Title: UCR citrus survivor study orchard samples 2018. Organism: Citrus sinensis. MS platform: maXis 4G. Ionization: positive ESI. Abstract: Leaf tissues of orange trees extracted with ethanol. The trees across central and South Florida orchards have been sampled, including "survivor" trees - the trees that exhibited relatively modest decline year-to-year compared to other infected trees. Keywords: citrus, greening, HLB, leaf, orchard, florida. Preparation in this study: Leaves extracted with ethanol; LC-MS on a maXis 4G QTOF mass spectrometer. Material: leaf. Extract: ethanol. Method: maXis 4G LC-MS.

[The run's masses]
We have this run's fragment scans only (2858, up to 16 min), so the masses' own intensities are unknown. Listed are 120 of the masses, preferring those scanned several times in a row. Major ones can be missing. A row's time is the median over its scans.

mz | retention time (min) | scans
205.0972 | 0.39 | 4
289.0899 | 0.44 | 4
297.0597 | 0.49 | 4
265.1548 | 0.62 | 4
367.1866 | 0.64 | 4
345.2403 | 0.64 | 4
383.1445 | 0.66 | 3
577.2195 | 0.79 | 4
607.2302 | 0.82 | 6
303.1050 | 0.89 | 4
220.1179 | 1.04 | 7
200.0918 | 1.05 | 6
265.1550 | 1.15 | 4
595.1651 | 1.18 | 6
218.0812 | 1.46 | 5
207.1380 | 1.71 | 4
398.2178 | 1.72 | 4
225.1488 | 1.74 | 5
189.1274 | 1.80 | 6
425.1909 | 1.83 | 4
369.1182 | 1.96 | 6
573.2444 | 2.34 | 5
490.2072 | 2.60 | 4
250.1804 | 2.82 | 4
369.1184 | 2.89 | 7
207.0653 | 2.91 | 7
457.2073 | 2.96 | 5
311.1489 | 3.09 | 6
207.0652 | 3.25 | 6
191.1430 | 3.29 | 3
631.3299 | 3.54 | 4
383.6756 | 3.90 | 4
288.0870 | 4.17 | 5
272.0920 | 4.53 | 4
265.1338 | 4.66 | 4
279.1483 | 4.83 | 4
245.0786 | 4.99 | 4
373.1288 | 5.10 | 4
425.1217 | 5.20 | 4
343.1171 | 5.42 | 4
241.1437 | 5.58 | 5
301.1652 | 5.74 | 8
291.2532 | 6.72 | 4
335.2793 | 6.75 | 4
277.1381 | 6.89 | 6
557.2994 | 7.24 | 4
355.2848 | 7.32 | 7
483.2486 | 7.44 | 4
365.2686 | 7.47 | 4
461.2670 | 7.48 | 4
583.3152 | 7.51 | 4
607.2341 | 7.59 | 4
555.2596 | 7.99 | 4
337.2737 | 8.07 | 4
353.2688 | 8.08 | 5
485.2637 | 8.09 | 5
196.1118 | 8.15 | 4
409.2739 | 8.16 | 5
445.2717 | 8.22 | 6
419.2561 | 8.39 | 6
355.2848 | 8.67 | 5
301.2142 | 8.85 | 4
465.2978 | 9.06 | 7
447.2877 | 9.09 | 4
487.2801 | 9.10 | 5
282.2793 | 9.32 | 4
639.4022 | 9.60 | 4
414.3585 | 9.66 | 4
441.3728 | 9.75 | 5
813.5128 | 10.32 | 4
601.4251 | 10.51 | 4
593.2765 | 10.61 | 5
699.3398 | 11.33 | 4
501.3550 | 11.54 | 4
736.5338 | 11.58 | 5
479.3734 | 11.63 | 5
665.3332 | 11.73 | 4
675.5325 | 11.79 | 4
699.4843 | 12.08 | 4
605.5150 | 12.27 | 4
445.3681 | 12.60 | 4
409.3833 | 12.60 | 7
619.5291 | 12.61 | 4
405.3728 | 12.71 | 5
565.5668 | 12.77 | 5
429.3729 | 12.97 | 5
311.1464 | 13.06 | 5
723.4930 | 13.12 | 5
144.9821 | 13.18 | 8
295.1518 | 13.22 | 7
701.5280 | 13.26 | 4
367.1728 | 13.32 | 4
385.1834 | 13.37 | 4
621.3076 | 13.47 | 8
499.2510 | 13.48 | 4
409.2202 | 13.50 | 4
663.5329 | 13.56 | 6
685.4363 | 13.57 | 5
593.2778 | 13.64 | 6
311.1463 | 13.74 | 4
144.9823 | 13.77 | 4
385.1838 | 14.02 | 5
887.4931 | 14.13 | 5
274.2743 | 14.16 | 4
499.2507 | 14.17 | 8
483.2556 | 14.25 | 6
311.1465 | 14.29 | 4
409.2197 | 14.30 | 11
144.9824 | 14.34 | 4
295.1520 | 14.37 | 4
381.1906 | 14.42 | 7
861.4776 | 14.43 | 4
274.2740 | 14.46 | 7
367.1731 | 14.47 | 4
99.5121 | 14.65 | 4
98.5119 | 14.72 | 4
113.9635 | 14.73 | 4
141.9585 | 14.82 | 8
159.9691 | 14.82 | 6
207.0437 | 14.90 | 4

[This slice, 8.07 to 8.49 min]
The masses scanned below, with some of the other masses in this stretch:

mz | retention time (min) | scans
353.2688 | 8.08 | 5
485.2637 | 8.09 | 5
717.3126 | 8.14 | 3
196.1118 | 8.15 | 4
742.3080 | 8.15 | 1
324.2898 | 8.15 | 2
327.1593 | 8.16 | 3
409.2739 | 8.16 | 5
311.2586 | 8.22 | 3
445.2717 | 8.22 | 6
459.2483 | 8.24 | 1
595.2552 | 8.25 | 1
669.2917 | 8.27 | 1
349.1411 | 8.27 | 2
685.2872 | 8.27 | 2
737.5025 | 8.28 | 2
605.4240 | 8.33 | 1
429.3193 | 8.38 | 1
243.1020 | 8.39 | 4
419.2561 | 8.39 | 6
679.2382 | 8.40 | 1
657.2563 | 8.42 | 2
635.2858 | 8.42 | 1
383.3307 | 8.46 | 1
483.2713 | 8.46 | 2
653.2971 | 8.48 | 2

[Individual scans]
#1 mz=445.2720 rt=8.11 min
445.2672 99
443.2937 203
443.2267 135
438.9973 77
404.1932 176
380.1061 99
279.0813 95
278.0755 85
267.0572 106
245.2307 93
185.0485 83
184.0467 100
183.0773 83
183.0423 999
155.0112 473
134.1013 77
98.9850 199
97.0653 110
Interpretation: Tentative composition C22H41N2O5S+. This scan alone may not settle the call.
Annotated peaks:
- 183.0423: C4H11N2O4S+
- 155.0112: C2H7N2O4S+
- 97.0653: C6H9O+

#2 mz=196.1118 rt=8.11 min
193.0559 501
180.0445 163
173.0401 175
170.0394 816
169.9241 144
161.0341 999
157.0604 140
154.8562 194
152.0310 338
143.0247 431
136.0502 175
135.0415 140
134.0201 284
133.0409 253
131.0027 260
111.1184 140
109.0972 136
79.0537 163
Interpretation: Not annotated.

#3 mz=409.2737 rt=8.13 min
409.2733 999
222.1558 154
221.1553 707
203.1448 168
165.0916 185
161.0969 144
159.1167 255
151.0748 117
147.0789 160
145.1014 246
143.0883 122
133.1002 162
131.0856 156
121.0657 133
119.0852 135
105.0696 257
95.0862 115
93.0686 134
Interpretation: Ion formula C27H37O3+; adduct and structure open. This scan alone may not settle the call.

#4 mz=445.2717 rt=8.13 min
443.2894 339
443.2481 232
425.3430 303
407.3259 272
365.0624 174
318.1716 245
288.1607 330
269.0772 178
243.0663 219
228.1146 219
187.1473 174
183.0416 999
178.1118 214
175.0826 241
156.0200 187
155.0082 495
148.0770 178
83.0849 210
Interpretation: By mass alone: 83.0849 C6H11+.

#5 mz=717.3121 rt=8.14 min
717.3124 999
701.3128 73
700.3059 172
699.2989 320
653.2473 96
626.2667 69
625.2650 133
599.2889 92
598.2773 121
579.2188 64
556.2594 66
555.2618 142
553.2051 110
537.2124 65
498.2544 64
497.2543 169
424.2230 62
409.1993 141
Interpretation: Tentative formulas, best first: C36H44F3N4O8+ 0.49.

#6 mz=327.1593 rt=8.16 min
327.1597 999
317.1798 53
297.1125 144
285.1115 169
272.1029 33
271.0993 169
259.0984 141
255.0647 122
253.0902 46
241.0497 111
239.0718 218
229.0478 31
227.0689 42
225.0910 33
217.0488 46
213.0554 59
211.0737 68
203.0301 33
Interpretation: Ion formula C20H23O4+; adduct and structure open. This scan alone may not settle the call.

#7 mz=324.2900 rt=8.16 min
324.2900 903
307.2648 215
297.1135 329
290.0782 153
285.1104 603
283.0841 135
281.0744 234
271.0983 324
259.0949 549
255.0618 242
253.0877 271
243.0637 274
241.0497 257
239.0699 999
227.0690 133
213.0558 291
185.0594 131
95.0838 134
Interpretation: Tentative composition C20H38NO2+. Some main peaks are unassigned, so the spectrum may be mixed.

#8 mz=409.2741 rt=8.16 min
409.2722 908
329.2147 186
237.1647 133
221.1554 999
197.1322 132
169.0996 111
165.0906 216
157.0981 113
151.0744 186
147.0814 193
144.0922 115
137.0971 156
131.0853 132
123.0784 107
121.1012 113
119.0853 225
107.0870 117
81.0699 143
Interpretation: Ion formula C27H37O3+; adduct and structure open. This scan alone may not settle the call.

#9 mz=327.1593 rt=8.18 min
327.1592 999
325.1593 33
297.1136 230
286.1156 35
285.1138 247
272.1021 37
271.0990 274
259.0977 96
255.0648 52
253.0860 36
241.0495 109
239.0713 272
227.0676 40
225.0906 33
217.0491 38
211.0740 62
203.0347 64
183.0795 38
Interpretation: Tentative composition C20H23O4+. This scan alone may not settle the call.

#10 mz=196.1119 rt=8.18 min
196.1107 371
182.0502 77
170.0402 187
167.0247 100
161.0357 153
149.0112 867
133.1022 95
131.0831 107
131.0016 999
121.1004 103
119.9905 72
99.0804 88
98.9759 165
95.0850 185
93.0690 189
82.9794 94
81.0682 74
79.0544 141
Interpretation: Tentative composition C14H14N+. Some main peaks are unassigned, so the spectrum may be mixed.

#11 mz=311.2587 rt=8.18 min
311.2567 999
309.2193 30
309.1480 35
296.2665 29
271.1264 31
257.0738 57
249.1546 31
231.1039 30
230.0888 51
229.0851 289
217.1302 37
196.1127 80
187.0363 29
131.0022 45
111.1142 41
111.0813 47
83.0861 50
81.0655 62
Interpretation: Ion formula C19H35O3+; adduct and structure open. This scan alone may not settle the call.

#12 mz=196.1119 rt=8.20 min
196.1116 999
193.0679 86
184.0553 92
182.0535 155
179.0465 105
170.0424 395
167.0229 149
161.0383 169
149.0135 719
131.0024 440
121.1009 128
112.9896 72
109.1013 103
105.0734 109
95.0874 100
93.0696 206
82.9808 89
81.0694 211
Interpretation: No annotation.

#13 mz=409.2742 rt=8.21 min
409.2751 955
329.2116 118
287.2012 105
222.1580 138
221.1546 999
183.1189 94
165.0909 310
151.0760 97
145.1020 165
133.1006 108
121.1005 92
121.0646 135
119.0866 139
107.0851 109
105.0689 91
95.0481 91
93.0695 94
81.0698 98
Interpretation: Ion formula C27H37O3+; adduct and structure open.

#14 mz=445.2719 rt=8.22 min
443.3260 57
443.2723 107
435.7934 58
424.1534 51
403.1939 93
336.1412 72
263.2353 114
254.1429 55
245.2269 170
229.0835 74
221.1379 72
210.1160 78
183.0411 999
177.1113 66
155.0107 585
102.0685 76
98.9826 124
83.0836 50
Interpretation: Tentative formulas, best first: C23H42O6P+ 0.35.

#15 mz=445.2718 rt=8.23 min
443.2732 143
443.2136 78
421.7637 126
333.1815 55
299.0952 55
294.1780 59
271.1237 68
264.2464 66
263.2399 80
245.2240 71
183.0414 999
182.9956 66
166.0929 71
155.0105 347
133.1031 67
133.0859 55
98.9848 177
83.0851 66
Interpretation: Tentative composition C23H42O6P+. This ion alone may not settle the call.
Annotated peaks:
- 333.1815: C16H30O5P+
- 183.0414: C5H12O5P+
- 155.0105: C3H8O5P+
- 98.9848: H4O4P+
- 83.0851: C6H11+

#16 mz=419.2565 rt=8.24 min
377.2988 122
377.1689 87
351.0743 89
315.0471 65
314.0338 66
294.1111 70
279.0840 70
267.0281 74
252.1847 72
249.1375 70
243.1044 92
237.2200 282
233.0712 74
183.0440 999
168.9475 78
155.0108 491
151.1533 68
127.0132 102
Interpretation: Tentative composition C21H40O6P+. This scan alone may not settle the call.

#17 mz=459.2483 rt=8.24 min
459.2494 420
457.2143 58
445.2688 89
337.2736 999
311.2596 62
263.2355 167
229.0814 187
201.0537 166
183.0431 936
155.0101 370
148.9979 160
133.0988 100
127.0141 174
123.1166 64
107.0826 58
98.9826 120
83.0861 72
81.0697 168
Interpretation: Tentative composition C21H41NaO7P+. This scan alone may not settle the call.

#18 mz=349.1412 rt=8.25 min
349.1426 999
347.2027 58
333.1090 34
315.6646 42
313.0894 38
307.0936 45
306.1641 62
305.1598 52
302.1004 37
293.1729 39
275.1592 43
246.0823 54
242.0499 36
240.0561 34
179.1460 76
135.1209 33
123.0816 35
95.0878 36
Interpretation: Tentative composition C20H22NaO4+. This scan alone may not settle the call.

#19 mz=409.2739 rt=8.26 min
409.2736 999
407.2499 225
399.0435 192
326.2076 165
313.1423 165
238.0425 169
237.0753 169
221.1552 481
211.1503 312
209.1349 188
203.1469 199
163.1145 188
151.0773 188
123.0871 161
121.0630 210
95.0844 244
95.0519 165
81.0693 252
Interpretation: Ion formula C27H37O3+; adduct and structure open. This scan alone may not settle the call. Some main peaks are unassigned, so the spectrum may be mixed.

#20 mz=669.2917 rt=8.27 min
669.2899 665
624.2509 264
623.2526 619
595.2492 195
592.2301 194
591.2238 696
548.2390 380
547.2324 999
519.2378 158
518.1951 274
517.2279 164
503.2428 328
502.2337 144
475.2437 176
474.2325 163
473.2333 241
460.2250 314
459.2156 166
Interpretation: Tentative formulas, best first: C37H41N4O8+ 0.08.

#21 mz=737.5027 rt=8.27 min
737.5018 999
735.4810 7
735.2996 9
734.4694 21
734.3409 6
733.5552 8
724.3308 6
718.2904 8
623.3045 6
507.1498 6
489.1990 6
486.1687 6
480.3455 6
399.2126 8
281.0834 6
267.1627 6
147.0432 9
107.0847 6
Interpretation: Tentative composition C36H74NaO13+. This ion alone may not settle the call.

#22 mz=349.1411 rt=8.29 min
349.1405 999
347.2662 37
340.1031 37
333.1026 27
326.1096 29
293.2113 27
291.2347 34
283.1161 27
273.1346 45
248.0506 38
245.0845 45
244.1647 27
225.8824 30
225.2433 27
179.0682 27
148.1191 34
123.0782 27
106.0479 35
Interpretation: Tentative composition C20H22NaO4+. This scan alone may not settle the call.

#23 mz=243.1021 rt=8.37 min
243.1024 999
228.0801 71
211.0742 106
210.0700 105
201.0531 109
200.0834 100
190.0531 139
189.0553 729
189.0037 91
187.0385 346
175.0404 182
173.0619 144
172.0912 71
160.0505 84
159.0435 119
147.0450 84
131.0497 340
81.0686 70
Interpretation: Ion formula C15H15O3+; adduct and structure open. This scan alone may not settle the call.
Ranked candidates:
- Auraptenol, C=C(C)C(O)Cc1c(OC)ccc2ccc(=O)oc12 as [M+H-H2O]+ 0.29
- Meranzin, COc1ccc2ccc(=O)oc2c1CC(O)C(C)(C)O as [M+H-2H2O]+ 0.05
- Ulopterol, COc1cc2oc(=O)ccc2cc1CC(O)C(C)(C)O as [M+H-2H2O]+ 0.03
- other 0.63
Annotated peaks:
- 243.1024: C15H15O3+ precursor
- 211.0742: C14H11O2+ (loss of CH4O)
- 200.0834: C13H12O2+•
- 189.0553: C11H9O3+ (loss of C4H6)
- 187.0385: C11H7O3+ (loss of C4H8)
- 159.0435: C10H7O2+ (loss of C5H8O)
- 131.0497: C9H7O+

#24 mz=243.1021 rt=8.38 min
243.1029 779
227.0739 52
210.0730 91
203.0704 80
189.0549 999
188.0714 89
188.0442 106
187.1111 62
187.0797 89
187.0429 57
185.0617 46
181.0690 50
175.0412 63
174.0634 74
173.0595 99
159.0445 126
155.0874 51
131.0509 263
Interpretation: Tentative formulas, best first: C15H15O3+ 0.52. Under C15H15O3+: fragments: 203.0704 C12H11O3+, 189.0549 C11H9O3+, 187.1111 C13H15O+, 173.0595 C11H9O2+, 159.0445 C10H7O2+. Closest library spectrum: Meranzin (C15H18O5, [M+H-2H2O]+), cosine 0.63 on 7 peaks; too weak to name it.

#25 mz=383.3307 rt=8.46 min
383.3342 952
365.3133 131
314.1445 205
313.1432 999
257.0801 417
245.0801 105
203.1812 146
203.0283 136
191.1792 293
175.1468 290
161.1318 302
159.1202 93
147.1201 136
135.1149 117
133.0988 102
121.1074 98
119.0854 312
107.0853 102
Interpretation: By mass alone: 161.1318 C12H17+, 119.0854 C9H11+, 107.0853 C8H11+.

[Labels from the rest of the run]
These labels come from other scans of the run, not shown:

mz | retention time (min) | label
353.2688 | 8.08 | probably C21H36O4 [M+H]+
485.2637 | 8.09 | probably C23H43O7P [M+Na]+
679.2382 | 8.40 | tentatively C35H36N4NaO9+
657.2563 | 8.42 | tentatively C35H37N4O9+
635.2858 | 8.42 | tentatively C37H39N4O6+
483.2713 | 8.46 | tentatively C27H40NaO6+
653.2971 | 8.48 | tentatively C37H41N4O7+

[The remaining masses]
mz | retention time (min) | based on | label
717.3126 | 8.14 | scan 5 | unlabelled
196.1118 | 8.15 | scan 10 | tentatively C14H14N+ (the spectrum may be mixed)
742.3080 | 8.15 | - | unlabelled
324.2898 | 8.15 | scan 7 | tentatively C20H38NO2+ (the spectrum may be mixed)
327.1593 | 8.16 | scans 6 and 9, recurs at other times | probably C20H23O4+ (perhaps background, or a peak's tail)
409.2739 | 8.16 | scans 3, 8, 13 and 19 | probably C27H37O3+
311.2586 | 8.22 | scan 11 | probably C19H35O3+
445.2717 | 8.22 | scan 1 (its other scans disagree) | tentatively C22H41N2O5S+
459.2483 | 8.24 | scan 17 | tentatively C21H41NaO7P+
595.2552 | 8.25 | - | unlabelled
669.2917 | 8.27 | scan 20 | unlabelled
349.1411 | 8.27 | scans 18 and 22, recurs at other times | tentatively C20H22NaO4+ (perhaps background, or a peak's tail)
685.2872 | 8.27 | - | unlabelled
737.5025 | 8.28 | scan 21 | tentatively C36H74NaO13+
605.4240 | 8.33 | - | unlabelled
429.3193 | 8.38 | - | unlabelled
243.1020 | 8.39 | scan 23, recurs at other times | probably C15H15O3+ (perhaps background, or a peak's tail)
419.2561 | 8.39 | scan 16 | tentatively C21H40O6P+
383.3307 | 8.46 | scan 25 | unlabelled